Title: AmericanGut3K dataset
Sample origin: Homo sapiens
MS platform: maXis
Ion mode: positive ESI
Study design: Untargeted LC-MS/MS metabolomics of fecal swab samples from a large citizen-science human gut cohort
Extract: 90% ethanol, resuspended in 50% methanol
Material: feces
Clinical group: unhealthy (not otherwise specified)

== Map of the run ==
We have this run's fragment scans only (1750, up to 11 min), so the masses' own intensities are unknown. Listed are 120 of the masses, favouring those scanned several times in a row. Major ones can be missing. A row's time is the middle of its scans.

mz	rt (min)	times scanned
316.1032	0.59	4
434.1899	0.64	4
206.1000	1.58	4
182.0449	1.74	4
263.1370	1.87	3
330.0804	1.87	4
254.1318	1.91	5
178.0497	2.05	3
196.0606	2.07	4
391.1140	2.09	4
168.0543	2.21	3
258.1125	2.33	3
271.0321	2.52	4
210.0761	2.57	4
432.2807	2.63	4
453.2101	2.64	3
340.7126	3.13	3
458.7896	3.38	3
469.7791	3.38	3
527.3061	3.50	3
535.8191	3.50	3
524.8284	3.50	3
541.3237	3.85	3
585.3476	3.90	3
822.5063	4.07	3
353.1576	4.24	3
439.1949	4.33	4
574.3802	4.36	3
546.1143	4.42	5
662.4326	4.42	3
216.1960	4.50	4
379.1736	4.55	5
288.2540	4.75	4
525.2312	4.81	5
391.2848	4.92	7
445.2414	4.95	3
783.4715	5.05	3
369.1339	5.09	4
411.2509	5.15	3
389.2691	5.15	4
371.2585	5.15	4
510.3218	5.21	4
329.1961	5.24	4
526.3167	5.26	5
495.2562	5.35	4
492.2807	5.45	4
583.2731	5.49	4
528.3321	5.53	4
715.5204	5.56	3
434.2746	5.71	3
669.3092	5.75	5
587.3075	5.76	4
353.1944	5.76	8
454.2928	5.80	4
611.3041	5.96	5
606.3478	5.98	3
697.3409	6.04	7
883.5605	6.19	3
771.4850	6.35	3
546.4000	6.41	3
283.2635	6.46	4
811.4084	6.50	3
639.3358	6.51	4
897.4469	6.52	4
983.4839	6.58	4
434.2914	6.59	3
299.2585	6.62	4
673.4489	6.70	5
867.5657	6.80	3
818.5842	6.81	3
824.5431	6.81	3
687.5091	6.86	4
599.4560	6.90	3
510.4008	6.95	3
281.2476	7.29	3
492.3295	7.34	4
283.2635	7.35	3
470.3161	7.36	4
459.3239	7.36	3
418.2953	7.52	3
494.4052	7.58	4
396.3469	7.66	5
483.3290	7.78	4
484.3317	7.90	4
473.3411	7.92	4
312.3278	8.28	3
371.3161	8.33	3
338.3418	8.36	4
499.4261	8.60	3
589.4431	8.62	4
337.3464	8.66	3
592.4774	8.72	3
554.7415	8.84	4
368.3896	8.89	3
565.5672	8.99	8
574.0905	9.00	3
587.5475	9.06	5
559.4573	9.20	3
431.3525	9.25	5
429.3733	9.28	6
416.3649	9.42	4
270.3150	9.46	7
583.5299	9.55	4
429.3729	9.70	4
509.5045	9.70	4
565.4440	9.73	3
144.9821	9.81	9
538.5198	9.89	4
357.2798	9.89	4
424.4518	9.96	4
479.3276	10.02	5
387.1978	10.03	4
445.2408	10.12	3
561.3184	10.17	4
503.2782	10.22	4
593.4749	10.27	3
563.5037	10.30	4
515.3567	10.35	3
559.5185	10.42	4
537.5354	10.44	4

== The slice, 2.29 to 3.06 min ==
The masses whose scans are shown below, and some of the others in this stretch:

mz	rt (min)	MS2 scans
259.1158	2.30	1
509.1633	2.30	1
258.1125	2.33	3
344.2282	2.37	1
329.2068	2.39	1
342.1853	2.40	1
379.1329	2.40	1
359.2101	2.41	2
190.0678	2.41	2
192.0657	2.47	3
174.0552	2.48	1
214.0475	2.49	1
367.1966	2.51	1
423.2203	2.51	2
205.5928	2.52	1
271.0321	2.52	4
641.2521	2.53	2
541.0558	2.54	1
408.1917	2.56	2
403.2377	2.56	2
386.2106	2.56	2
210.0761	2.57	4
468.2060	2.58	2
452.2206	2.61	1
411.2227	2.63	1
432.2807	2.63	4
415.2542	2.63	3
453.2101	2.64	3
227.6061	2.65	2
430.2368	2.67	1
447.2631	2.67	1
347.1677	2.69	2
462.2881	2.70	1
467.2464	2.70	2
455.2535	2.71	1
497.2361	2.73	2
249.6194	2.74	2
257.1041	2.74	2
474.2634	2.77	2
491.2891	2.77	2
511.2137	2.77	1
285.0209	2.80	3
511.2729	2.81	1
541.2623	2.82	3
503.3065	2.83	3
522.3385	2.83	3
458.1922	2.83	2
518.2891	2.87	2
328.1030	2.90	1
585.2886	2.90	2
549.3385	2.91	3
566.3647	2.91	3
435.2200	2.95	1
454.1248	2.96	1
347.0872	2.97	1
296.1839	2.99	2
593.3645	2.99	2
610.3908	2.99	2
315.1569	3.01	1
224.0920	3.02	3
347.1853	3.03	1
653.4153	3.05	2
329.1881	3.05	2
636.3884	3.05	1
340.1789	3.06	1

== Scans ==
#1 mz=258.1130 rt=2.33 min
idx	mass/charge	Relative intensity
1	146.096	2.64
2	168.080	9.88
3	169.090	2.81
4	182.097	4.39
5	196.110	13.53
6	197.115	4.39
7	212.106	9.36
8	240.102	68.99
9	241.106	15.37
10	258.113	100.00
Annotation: C15H16NO3+; most likely C15H15NO3 as [M+H]+. No structure assigned.
Peaks:
  168.080 C12H10N+ loss of C3H6O3
  182.097 C13H12N+ loss of C2H4O3
  212.106 C14H14NO+ loss of CH2O2
  240.102 C15H14NO2+ loss of H2O
  258.113 C15H16NO3+ (precursor)

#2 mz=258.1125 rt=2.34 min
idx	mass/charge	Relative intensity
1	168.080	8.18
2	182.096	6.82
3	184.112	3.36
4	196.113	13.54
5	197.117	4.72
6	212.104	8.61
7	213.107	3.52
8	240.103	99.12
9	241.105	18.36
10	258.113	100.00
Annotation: C15H16NO3+; most likely C15H15NO3 as [M+H]+. No structure assigned.
Peaks:
  168.080 C12H10N+ loss of C3H6O3
  182.096 C13H12N+ loss of C2H4O3
  196.113 C14H14N+ loss of CH2O3
  240.103 C15H14NO2+ loss of H2O
  258.113 C15H16NO3+ (precursor)

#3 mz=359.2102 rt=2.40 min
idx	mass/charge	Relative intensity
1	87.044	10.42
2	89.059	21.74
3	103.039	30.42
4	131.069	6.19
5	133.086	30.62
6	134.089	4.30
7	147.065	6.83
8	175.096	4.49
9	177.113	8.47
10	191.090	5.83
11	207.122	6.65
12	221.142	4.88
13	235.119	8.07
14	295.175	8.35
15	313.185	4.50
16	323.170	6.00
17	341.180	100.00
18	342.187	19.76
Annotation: Likely magnesium adduct ion: MgC17H35O4S+.

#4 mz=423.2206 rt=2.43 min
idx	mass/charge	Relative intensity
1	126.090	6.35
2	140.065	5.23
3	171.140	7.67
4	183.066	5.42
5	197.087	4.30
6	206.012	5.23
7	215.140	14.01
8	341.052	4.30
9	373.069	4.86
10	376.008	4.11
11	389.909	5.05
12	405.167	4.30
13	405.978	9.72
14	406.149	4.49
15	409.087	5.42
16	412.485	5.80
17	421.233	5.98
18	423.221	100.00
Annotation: Ion formula probably C26H32ClN2O+. This scan alone may not settle the call.

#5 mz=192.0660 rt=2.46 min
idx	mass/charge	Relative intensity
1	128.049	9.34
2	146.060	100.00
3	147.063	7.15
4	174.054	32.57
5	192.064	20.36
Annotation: Likely (2-oxo-2,3-dihydro-1H-indol-3-yl)acetic acid, O=C(O)CC1C(O)=Nc2ccccc21 (C10H9NO3, [M+H]+). Class: Indoles and derivatives.
Peaks:
  128.049 C9H6N+ loss of CH2O2 + H2O
  146.060 C9H8NO+ loss of CH2O2
  174.054 C10H8NO2+ loss of H2O
  192.064 C10H10NO3+ (precursor)
Candidates for C10H9NO3 [M+H]+, with the chance of each:
  (2-oxo-2,3-dihydro-1H-indol-3-yl)acetic acid, O=C(O)CC1C(O)=Nc2ccccc21 (78%)
  4-hydroxy-1,2-dihydroquinoline-2-carboxylic acid, O=C(O)C1C=C(O)c2ccccc2N1 (3%)
  other (19%)

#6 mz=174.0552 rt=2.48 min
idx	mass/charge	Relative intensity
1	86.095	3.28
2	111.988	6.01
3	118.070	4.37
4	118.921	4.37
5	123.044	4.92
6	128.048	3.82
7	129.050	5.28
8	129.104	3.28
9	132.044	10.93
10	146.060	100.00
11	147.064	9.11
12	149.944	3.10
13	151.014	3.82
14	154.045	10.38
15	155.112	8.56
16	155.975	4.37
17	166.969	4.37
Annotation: Appears at about the same time as scan 5, and the two masses fit one molecule, C10H9NO3, as [M+H]+ there and [M+H-H2O]+ here. So this ion is probably C10H8NO2+.
Peaks:
  132.044 C8H6NO+ loss of C2H2O
  146.060 C9H8NO+ loss of CO
Candidates, with the chance of each:
  N-Phenylmaleimide, O=C1C=CC(=O)N1c1ccccc1 as [M+H]+ (7%)
  (2-oxo-2,3-dihydro-1H-indol-3-yl)acetic acid, O=C(O)CC1C(O)=Nc2ccccc21 as [M+H-H2O]+ (5%)
  other (88%)

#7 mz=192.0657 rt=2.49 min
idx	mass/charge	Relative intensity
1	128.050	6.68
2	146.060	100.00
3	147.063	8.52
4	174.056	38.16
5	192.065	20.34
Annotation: The ion is C10H10NO3+.
Peaks:
  128.050 C9H6N+ loss of CH2O2 + H2O
  146.060 C9H8NO+ loss of CH2O2
  174.056 C10H8NO2+ loss of H2O
  192.065 C10H10NO3+ (precursor)

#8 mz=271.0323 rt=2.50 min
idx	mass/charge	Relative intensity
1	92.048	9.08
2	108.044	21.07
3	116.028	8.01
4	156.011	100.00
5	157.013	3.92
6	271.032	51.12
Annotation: Neutral formula C9H10N4O2S2 ([M+H]+); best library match sulfamethizole, SMILES Cc1nnc(NS(=O)(=O)c2ccc(N)cc2)s1.
Peaks:
  108.044 C6H6NO+
  116.028 C3H6N3S+
  156.011 C6H6NO2S+ (piece *S(=O)(=O)c1ccc(N)cc1)
  271.032 C9H11N4O2S2+ (precursor)

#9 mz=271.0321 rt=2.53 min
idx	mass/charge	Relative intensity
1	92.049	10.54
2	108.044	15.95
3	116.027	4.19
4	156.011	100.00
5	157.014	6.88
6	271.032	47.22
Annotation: Level 2: sulfamethizole | C9H10N4O2S2 | [M+H]+ | Cc1nnc(NS(=O)(=O)c2ccc(N)cc2)s1. Compound class: Benzenoids > Benzene and substituted derivatives.
Peaks:
  92.049 C6H6N+ (piece *c1ccc(N)cc1)
  108.044 C6H6NO+
  116.027 C3H6N3S+
  156.011 C6H6NO2S+ (piece *S(=O)(=O)c1ccc(N)cc1)
  271.032 C9H11N4O2S2+ (precursor)

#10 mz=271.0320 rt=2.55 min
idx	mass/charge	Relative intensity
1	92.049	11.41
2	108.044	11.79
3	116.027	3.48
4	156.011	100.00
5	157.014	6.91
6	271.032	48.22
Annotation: Putatively sulfamethizole (C9H10N4O2S2, [M+H]+): Cc1nnc(NS(=O)(=O)c2ccc(N)cc2)s1. Belongs to Benzene and substituted derivatives.
Peaks:
  92.049 C6H6N+ (piece *c1ccc(N)cc1)
  108.044 C6H6NO+
  116.027 C3H6N3S+
  156.011 C6H6NO2S+ (piece *S(=O)(=O)c1ccc(N)cc1)
  271.032 C9H11N4O2S2+ (precursor)

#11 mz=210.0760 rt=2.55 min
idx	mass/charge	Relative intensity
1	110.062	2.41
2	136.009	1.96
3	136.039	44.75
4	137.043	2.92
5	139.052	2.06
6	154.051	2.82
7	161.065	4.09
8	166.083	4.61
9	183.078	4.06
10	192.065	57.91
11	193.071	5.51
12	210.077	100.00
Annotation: Likely 2-hydroxy-5-(propanoylamino)benzoic acid, CCC(=O)Nc1ccc(O)c(C(=O)O)c1 (C10H11NO4, [M+H]+). Class: Benzene and substituted derivatives. This scan alone may not settle the call.
Peaks:
  136.039 C7H6NO2+ loss of C3H6O2
  192.065 C10H10NO3+ loss of H2O
  210.077 C10H12NO4+ (precursor)
Candidates for C10H11NO4 [M+H]+, with the chance of each:
  2-hydroxy-5-(propanoylamino)benzoic acid, CCC(=O)Nc1ccc(O)c(C(=O)O)c1 (74%)
  other (26%)

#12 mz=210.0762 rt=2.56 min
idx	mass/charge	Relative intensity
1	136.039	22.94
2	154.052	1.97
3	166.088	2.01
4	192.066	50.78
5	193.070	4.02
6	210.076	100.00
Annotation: Likely 2-hydroxy-5-(propanoylamino)benzoic acid, CCC(=O)Nc1ccc(O)c(C(=O)O)c1 (C10H11NO4, [M+H]+). Class: Benzene and substituted derivatives.
Peaks:
  136.039 C7H6NO2+ loss of C3H6O2
  192.066 C10H10NO3+ loss of H2O
  210.076 C10H12NO4+ (precursor)
Candidates for C10H11NO4 [M+H]+, with the chance of each:
  2-hydroxy-5-(propanoylamino)benzoic acid, CCC(=O)Nc1ccc(O)c(C(=O)O)c1 (75%)
  5-amino-2-hydroxy-3-propanoylbenzoic acid, CCC(=O)c1cc(N)cc(C(=O)O)c1O (5%)
  other (20%)

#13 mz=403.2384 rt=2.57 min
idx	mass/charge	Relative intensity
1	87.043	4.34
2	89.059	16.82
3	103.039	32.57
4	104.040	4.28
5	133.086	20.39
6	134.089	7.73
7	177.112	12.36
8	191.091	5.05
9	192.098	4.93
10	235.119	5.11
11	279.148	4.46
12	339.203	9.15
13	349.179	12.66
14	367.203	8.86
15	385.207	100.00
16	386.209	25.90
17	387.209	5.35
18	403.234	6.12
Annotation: Likely magnesium adduct ion: MgC14H36N4O6Na+.

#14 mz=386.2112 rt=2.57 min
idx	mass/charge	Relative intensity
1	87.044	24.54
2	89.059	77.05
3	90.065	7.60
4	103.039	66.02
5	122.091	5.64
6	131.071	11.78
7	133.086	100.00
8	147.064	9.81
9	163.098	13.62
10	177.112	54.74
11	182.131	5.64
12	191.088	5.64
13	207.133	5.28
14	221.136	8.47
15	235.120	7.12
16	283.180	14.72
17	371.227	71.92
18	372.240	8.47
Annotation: Likely magnesium adduct ion: MgC13H34N2O9+.

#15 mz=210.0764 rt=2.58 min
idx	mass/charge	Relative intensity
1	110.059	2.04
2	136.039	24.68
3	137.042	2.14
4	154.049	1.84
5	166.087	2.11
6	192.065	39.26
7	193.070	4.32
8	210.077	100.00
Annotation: The ion is C10H12NO4+. Class: Benzene and substituted derivatives.
Peaks:
  110.059 C6H8NO+
  136.039 C7H6NO2+ loss of C3H6O2
  154.049 C7H8NO3+ loss of C3H4O
  166.087 C9H12NO2+ loss of CO2
  192.065 C10H10NO3+ loss of H2O
  210.077 C10H12NO4+ (precursor)

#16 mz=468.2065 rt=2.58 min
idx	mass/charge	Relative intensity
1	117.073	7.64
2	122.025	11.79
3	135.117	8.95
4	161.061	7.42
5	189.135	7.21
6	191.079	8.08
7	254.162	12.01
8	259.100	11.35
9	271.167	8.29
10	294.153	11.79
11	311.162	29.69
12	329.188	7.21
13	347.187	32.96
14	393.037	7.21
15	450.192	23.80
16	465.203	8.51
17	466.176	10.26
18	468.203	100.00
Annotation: By mass alone: 135.117 C10H15+. Formula: undetermined. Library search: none.

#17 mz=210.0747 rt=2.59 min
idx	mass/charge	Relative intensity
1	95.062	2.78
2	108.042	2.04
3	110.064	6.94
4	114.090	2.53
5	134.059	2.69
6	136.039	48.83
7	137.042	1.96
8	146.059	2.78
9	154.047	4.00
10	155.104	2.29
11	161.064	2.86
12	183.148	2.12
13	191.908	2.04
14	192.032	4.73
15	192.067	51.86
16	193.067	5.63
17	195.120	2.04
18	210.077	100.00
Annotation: Ion formula probably C10H12NO4+. This scan alone may not settle the call.

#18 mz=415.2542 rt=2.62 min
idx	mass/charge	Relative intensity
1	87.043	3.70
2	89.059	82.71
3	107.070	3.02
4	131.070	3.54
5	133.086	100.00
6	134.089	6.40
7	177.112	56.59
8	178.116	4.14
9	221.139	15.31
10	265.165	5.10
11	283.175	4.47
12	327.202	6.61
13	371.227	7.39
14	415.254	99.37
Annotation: Nonaethylene glycol, C18H38O10, [M+H]+, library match (level 2). SMILES OCCOCCOCCOCCOCCOCCOCCOCCOCCO. Class: Organic oxygen compounds / Organooxygen compounds.
Peaks:
  89.059 C4H9O2+ (piece *CCOCCO)
  107.070 C4H11O3+ (piece *OCCOCCO)
  131.070 C6H11O3+
  133.086 C6H13O3+ (piece *CCOCCOCCO)
  177.112 C8H17O4+ (piece *CCOCCOCCOCCO)
  221.139 C10H21O5+ (piece *CCOCCOCCOCCOCCO)
  265.165 C12H25O6+ (piece *CCOCCOCCOCCOCCOCCO)
  283.175 C12H27O7+ (piece *OCCOCCOCCOCCOCCOCCO)
  327.202 C14H31O8+ (piece *OCCOCCOCCOCCOCCOCCOCCO)
  371.227 C16H35O9+ loss of C2H4O
  415.254 C18H39O10+ (precursor)

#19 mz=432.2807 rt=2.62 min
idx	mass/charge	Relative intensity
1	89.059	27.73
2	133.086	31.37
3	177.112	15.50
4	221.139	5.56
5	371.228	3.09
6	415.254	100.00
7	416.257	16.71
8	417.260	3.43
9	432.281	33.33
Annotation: Appears at about the same time as scan 18, and together they fit one molecule, C18H38O10, as [M+H]+ there and [M+NH4]+ here. Likely Nonaethylene glycol, OCCOCCOCCOCCOCCOCCOCCOCCOCCO (C18H38O10, [M+NH4]+). Class: Organooxygen compounds.
Peaks:
  89.059 C4H9O2+ (piece *CCOCCO)
  133.086 C6H13O3+ (piece *CCOCCOCCO)
  177.112 C8H17O4+ (piece *CCOCCOCCOCCO)
  221.139 C10H21O5+ (piece *CCOCCOCCOCCOCCO)
  415.254 C18H39O10+ loss of NH3
  432.281 C18H42NO10+ (precursor)
Candidates for C18H38O10 [M+NH4]+, with the chance of each:
  Nonaethylene glycol, OCCOCCOCCOCCOCCOCCOCCOCCOCCO (87%)
  other (13%)

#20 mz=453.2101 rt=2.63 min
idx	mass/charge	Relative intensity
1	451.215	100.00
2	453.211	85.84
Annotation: Comes out with scan 18, and together they fit one molecule, C18H38O10, as [M+H]+ there and [M+K]+ here. So this ion is probably C18H38KO10+.

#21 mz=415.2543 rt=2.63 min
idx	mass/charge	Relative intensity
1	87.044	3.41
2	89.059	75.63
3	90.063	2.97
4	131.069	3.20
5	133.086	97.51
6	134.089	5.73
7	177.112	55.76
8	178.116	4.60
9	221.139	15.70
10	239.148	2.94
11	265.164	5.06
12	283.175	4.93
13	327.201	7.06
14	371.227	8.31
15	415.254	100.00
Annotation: Putatively Nonaethylene glycol (C18H38O10, [M+H]+): OCCOCCOCCOCCOCCOCCOCCOCCOCCO.
Peaks:
  87.044 C4H7O2+
  89.059 C4H9O2+ (piece *CCOCCO)
  131.069 C6H11O3+
  133.086 C6H13O3+ (piece *CCOCCOCCO)
  177.112 C8H17O4+ (piece *CCOCCOCCOCCO)
  221.139 C10H21O5+ (piece *CCOCCOCCOCCOCCO)
  239.148 C10H23O6+ (piece *OCCOCCOCCOCCOCCO)
  265.164 C12H25O6+ (piece *CCOCCOCCOCCOCCOCCO)
  283.175 C12H27O7+ (piece *OCCOCCOCCOCCOCCOCCO)
  327.201 C14H31O8+ (piece *OCCOCCOCCOCCOCCOCCOCCO)
  371.227 C16H35O9+ loss of C2H4O
  415.254 C18H39O10+ (precursor)

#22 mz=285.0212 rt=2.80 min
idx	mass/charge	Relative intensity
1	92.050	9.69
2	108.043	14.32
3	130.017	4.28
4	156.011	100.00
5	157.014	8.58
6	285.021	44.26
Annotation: Best structure, with high confidence: Sulfachloropyridazine, Nc1ccc(S(=O)(=O)Nc2ccc(Cl)nn2)cc1 (C10H9ClN4O2S, [M+H]+). Class: Benzene and substituted derivatives.
Peaks:
  92.050 C6H6N+ (piece *c1ccc(N)cc1)
  108.043 C4H4N4+•
  130.017 C4H5ClN3+ (piece *Nc1ccc(Cl)nn1)
  156.011 C6H6NO2S+ (piece *S(=O)(=O)c1ccc(N)cc1)
  285.021 C10H10ClN4O2S+ (precursor)
Candidates for C10H9ClN4O2S [M+H]+, with the chance of each:
  Sulfachloropyridazine, Nc1ccc(S(=O)(=O)Nc2ccc(Cl)nn2)cc1 (91%)
  Sulfaclozine, Nc1ccc(S(=O)(=O)Nc2cncc(Cl)n2)cc1 (4%)
  other (5%)

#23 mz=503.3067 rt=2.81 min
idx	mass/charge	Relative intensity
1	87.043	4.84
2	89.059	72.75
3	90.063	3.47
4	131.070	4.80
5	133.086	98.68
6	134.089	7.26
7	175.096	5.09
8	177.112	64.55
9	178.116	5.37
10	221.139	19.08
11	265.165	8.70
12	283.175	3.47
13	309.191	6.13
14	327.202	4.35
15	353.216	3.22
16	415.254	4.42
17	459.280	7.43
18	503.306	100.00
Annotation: Neutral formula C22H46O12 ([M+H]+); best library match undecaethylene glycol, SMILES O(CCOCCO)CCOCCOCCOCCOCCOCCOCCOCCOCCO. Belongs to Organooxygen compounds.
Peaks:
  89.059 C4H9O2+ (piece *CCOCCO)
  131.070 C6H11O3+
  133.086 C6H13O3+ (piece *CCOCCOCCO)
  175.096 C8H15O4+
  177.112 C8H17O4+ (piece *CCOCCOCCOCCO)
  221.139 C10H21O5+ (piece *CCOCCOCCOCCOCCO)
  265.165 C12H25O6+ (piece *CCOCCOCCOCCOCCOCCO)
  283.175 C12H27O7+ (piece *OCCOCCOCCOCCOCCOCCO)
  327.202 C14H31O8+ (piece *OCCOCCOCCOCCOCCOCCOCCO)
  503.306 C22H47O12+ (precursor)

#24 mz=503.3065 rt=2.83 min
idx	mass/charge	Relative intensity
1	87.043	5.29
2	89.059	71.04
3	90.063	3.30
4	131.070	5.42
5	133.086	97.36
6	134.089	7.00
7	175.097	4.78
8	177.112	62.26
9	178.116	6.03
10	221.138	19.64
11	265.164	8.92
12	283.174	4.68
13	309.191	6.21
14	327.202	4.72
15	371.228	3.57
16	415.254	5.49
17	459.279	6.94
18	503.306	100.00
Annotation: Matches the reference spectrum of undecaethylene glycol. Formula C22H46O12, ion [M+H]+, structure OCCOCCOCCOCCOCCOCCOCCOCCOCCOCCOCCO.
Peaks:
  87.043 C4H7O2+
  89.059 C4H9O2+ (piece *CCOCCO)
  131.070 C6H11O3+
  133.086 C6H13O3+ (piece *CCOCCOCCO)
  175.097 C8H15O4+
  177.112 C8H17O4+ (piece *CCOCCOCCOCCO)
  221.138 C10H21O5+ (piece *CCOCCOCCOCCOCCO)
  265.164 C12H25O6+ (piece *CCOCCOCCOCCOCCOCCO)
  283.174 C12H27O7+ (piece *OCCOCCOCCOCCOCCOCCO)
  327.202 C14H31O8+ (piece *OCCOCCOCCOCCOCCOCCOCCO)
  503.306 C22H47O12+ (precursor)

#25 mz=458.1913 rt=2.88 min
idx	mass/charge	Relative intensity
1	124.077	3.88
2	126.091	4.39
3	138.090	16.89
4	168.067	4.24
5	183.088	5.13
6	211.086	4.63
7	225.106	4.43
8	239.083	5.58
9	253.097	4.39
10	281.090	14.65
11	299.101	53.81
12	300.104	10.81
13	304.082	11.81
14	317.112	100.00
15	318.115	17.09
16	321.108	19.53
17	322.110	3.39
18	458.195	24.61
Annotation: Ion formula probably C23H28N3O7+. This scan alone may not settle the call.
Peaks:
  126.091 C7H12NO+
  211.086 C13H11N2O+
  253.097 C15H13N2O2+
  281.090 C16H13N2O3+
  299.101 C16H15N2O4+
  304.082 C15H14NO6+
  317.112 C16H17N2O5+
  321.108 C15H17N2O6+
  458.195 C23H28N3O7+ (precursor)

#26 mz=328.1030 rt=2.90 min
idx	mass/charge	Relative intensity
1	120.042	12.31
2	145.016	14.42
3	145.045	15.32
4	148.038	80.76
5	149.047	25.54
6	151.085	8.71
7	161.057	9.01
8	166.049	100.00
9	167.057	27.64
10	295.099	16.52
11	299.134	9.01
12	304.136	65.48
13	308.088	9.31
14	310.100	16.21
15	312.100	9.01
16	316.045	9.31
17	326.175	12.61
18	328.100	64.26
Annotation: Precursor loses C6H10O5 to 166.049, C6H12O6 to 148.038. Formula: undetermined. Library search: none.

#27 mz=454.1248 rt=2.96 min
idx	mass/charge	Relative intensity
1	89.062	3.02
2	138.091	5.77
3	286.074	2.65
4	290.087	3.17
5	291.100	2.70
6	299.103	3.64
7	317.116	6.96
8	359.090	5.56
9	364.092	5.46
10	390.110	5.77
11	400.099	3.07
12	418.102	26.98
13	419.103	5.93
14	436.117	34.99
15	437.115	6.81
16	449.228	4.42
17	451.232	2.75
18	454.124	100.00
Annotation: Precursor loses 2 H2O to 418.102, CH2O2 + H2O to 390.110. Formula: undetermined. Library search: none.

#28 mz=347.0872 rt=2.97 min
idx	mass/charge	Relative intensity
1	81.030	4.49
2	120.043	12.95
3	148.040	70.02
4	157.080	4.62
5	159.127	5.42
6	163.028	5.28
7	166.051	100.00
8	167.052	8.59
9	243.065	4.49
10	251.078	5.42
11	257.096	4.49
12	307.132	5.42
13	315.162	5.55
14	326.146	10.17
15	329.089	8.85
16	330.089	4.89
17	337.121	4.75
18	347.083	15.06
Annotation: C16H15N2O7+; most likely C16H14N2O7 as [M+H]+. No structure assigned. This scan alone may not settle the call.
Peaks:
  148.040 C8H6NO2+
  166.051 C8H8NO3+
  243.065 C14H11O4+
  347.083 C16H15N2O7+ (precursor)

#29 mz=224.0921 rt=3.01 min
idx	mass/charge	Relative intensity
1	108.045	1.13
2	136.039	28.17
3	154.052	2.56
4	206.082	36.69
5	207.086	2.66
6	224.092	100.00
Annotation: Level 3: related to the [M+H]+ ion of N-Acetyl Mesalazine, CC(=O)Nc1ccc(O)c(C(=O)O)c1, with +C2H4 (+28.0313 Da). Formula C11H13NO4, [M+H]+.
Peaks:
  108.045 C6H6NO+
  136.039 C7H6NO2+ loss of C4H8O2
  206.082 C11H12NO3+ loss of H2O
  224.092 C11H14NO4+ (precursor)

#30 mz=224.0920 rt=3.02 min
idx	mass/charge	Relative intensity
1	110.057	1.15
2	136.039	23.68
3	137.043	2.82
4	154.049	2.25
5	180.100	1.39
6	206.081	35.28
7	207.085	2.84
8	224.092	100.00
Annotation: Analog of N-Acetyl Mesalazine (CC(=O)Nc1ccc(O)c(C(=O)O)c1); mass difference +28.0313, +C2H4. Ion C11H14NO4+, neutral C11H13NO4.
Peaks:
  136.039 C7H6NO2+ loss of C4H8O2
  154.049 C7H8NO3+ loss of C4H6O
  206.081 C11H12NO3+ loss of H2O
  224.092 C11H14NO4+ (precursor)

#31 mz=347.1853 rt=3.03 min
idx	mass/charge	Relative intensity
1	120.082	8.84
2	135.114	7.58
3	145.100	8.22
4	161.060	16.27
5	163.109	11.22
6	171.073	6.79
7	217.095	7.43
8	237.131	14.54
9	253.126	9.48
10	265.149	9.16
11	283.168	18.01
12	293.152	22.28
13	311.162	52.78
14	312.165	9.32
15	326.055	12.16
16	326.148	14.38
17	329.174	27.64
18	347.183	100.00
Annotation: Precursor loses H2O to 329.174, CH2O2 + H2O to 283.168. By mass alone: 120.082 C8H10N+. Formula: undetermined. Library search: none.

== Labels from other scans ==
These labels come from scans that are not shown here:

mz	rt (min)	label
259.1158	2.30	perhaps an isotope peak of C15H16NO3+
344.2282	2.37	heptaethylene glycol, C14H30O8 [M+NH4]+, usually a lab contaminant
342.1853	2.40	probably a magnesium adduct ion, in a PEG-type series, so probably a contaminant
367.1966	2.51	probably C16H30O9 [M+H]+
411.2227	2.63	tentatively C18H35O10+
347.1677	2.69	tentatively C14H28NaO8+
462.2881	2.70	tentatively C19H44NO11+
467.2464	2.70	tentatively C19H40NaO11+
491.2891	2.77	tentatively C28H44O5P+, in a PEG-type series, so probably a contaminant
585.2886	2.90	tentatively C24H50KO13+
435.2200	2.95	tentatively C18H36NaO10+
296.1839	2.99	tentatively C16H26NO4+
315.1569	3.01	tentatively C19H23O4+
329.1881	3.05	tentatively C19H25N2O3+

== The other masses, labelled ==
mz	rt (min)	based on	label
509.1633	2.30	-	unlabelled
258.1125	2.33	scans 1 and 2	probably C15H15NO3 [M+H]+
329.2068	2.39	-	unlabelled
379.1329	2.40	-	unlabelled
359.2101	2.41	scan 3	probably a magnesium adduct ion, in a PEG-type series, so probably a contaminant
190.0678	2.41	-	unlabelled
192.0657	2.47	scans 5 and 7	likely (2-oxo-2,3-dihydro-1H-indol-3-yl)acetic acid, C10H9NO3 [M+H]+
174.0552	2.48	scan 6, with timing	probably [M+H-H2O]+ of the molecule that gives 192.0657 (likely (2-oxo-2,3-dihydro-1H-indol-3-yl)acetic acid)
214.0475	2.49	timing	probably [M+Na]+ of the molecule that gives 192.0657 (likely (2-oxo-2,3-dihydro-1H-indol-3-yl)acetic acid)
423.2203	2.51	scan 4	tentatively C26H32ClN2O+
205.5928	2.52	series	likely a PEG-type polymer or detergent, in a series 44.026 Da apart in neutral mass
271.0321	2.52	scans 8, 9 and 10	putatively sulfamethizole, C9H10N4O2S2 [M+H]+, often an added standard
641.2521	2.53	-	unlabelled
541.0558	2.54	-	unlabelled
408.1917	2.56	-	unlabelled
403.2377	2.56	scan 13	probably a magnesium adduct ion, in a PEG-type series, so probably a contaminant
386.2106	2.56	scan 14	probably a magnesium adduct ion, in a PEG-type series, so probably a contaminant
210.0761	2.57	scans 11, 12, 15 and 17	likely 2-hydroxy-5-(propanoylamino)benzoic acid, C10H11NO4 [M+H]+
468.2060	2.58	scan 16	unlabelled
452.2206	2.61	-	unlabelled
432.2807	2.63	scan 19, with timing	probably [M+NH4]+ of the molecule that gives 415.2542 (putatively Nonaethylene glycol), usually a lab contaminant
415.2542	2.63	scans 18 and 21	putatively Nonaethylene glycol, C18H38O10 [M+H]+, usually a lab contaminant
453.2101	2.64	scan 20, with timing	probably [M+K]+ of the molecule that gives 415.2542 (putatively Nonaethylene glycol), usually a lab contaminant
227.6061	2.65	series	likely a PEG-type polymer or detergent, in a series 44.026 Da apart in neutral mass
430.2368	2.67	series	likely a PEG-type polymer or detergent, in a series 44.026 Da apart in neutral mass
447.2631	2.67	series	likely a PEG-type polymer or detergent, in a series 44.026 Da apart in neutral mass
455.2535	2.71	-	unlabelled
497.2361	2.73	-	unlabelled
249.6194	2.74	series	likely a PEG-type polymer or detergent, in a series 44.026 Da apart in neutral mass
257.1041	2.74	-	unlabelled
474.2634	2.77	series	likely a PEG-type polymer or detergent, in a series 44.026 Da apart in neutral mass
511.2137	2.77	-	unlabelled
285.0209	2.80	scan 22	Sulfachloropyridazine, C10H9ClN4O2S [M+H]+, often an added standard
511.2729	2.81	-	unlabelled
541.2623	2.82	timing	probably [M+K]+ of the molecule that gives 503.3065 (putatively undecaethylene glycol), usually a lab contaminant
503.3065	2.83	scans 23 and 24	putatively undecaethylene glycol, C22H46O12 [M+H]+, usually a lab contaminant
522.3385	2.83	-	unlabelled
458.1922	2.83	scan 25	tentatively C23H28N3O7+
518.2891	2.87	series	likely a PEG-type polymer or detergent, in a series 44.026 Da apart in neutral mass
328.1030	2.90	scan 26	unlabelled
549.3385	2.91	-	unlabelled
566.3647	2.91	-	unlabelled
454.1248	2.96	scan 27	unlabelled
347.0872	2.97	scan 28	probably C16H14N2O7 [M+H]+
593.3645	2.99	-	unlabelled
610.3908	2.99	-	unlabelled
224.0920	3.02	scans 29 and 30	probably C11H13NO4 [M+H]+
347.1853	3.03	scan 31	unlabelled
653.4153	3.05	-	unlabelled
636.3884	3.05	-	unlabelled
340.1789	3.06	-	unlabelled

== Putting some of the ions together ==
- At 2.47 min, 3 masses probably come from one molecule, likely (2-oxo-2,3-dihydro-1H-indol-3-yl)acetic acid (C10H9NO3): 192.0657 [M+H]+, 214.0475 [M+Na]+ and 174.0552 [M+H-H2O]+.
- At 2.63 min, 3 masses probably come from one molecule, putatively Nonaethylene glycol (C18H38O10), usually a lab contaminant: 415.2542 [M+H]+, 432.2807 [M+NH4]+ and 453.2101 [M+K]+.
- At 2.83 min, 2 masses probably come from one molecule, putatively undecaethylene glycol (C22H46O12), usually a lab contaminant: 503.3065 [M+H]+ and 541.2623 [M+K]+.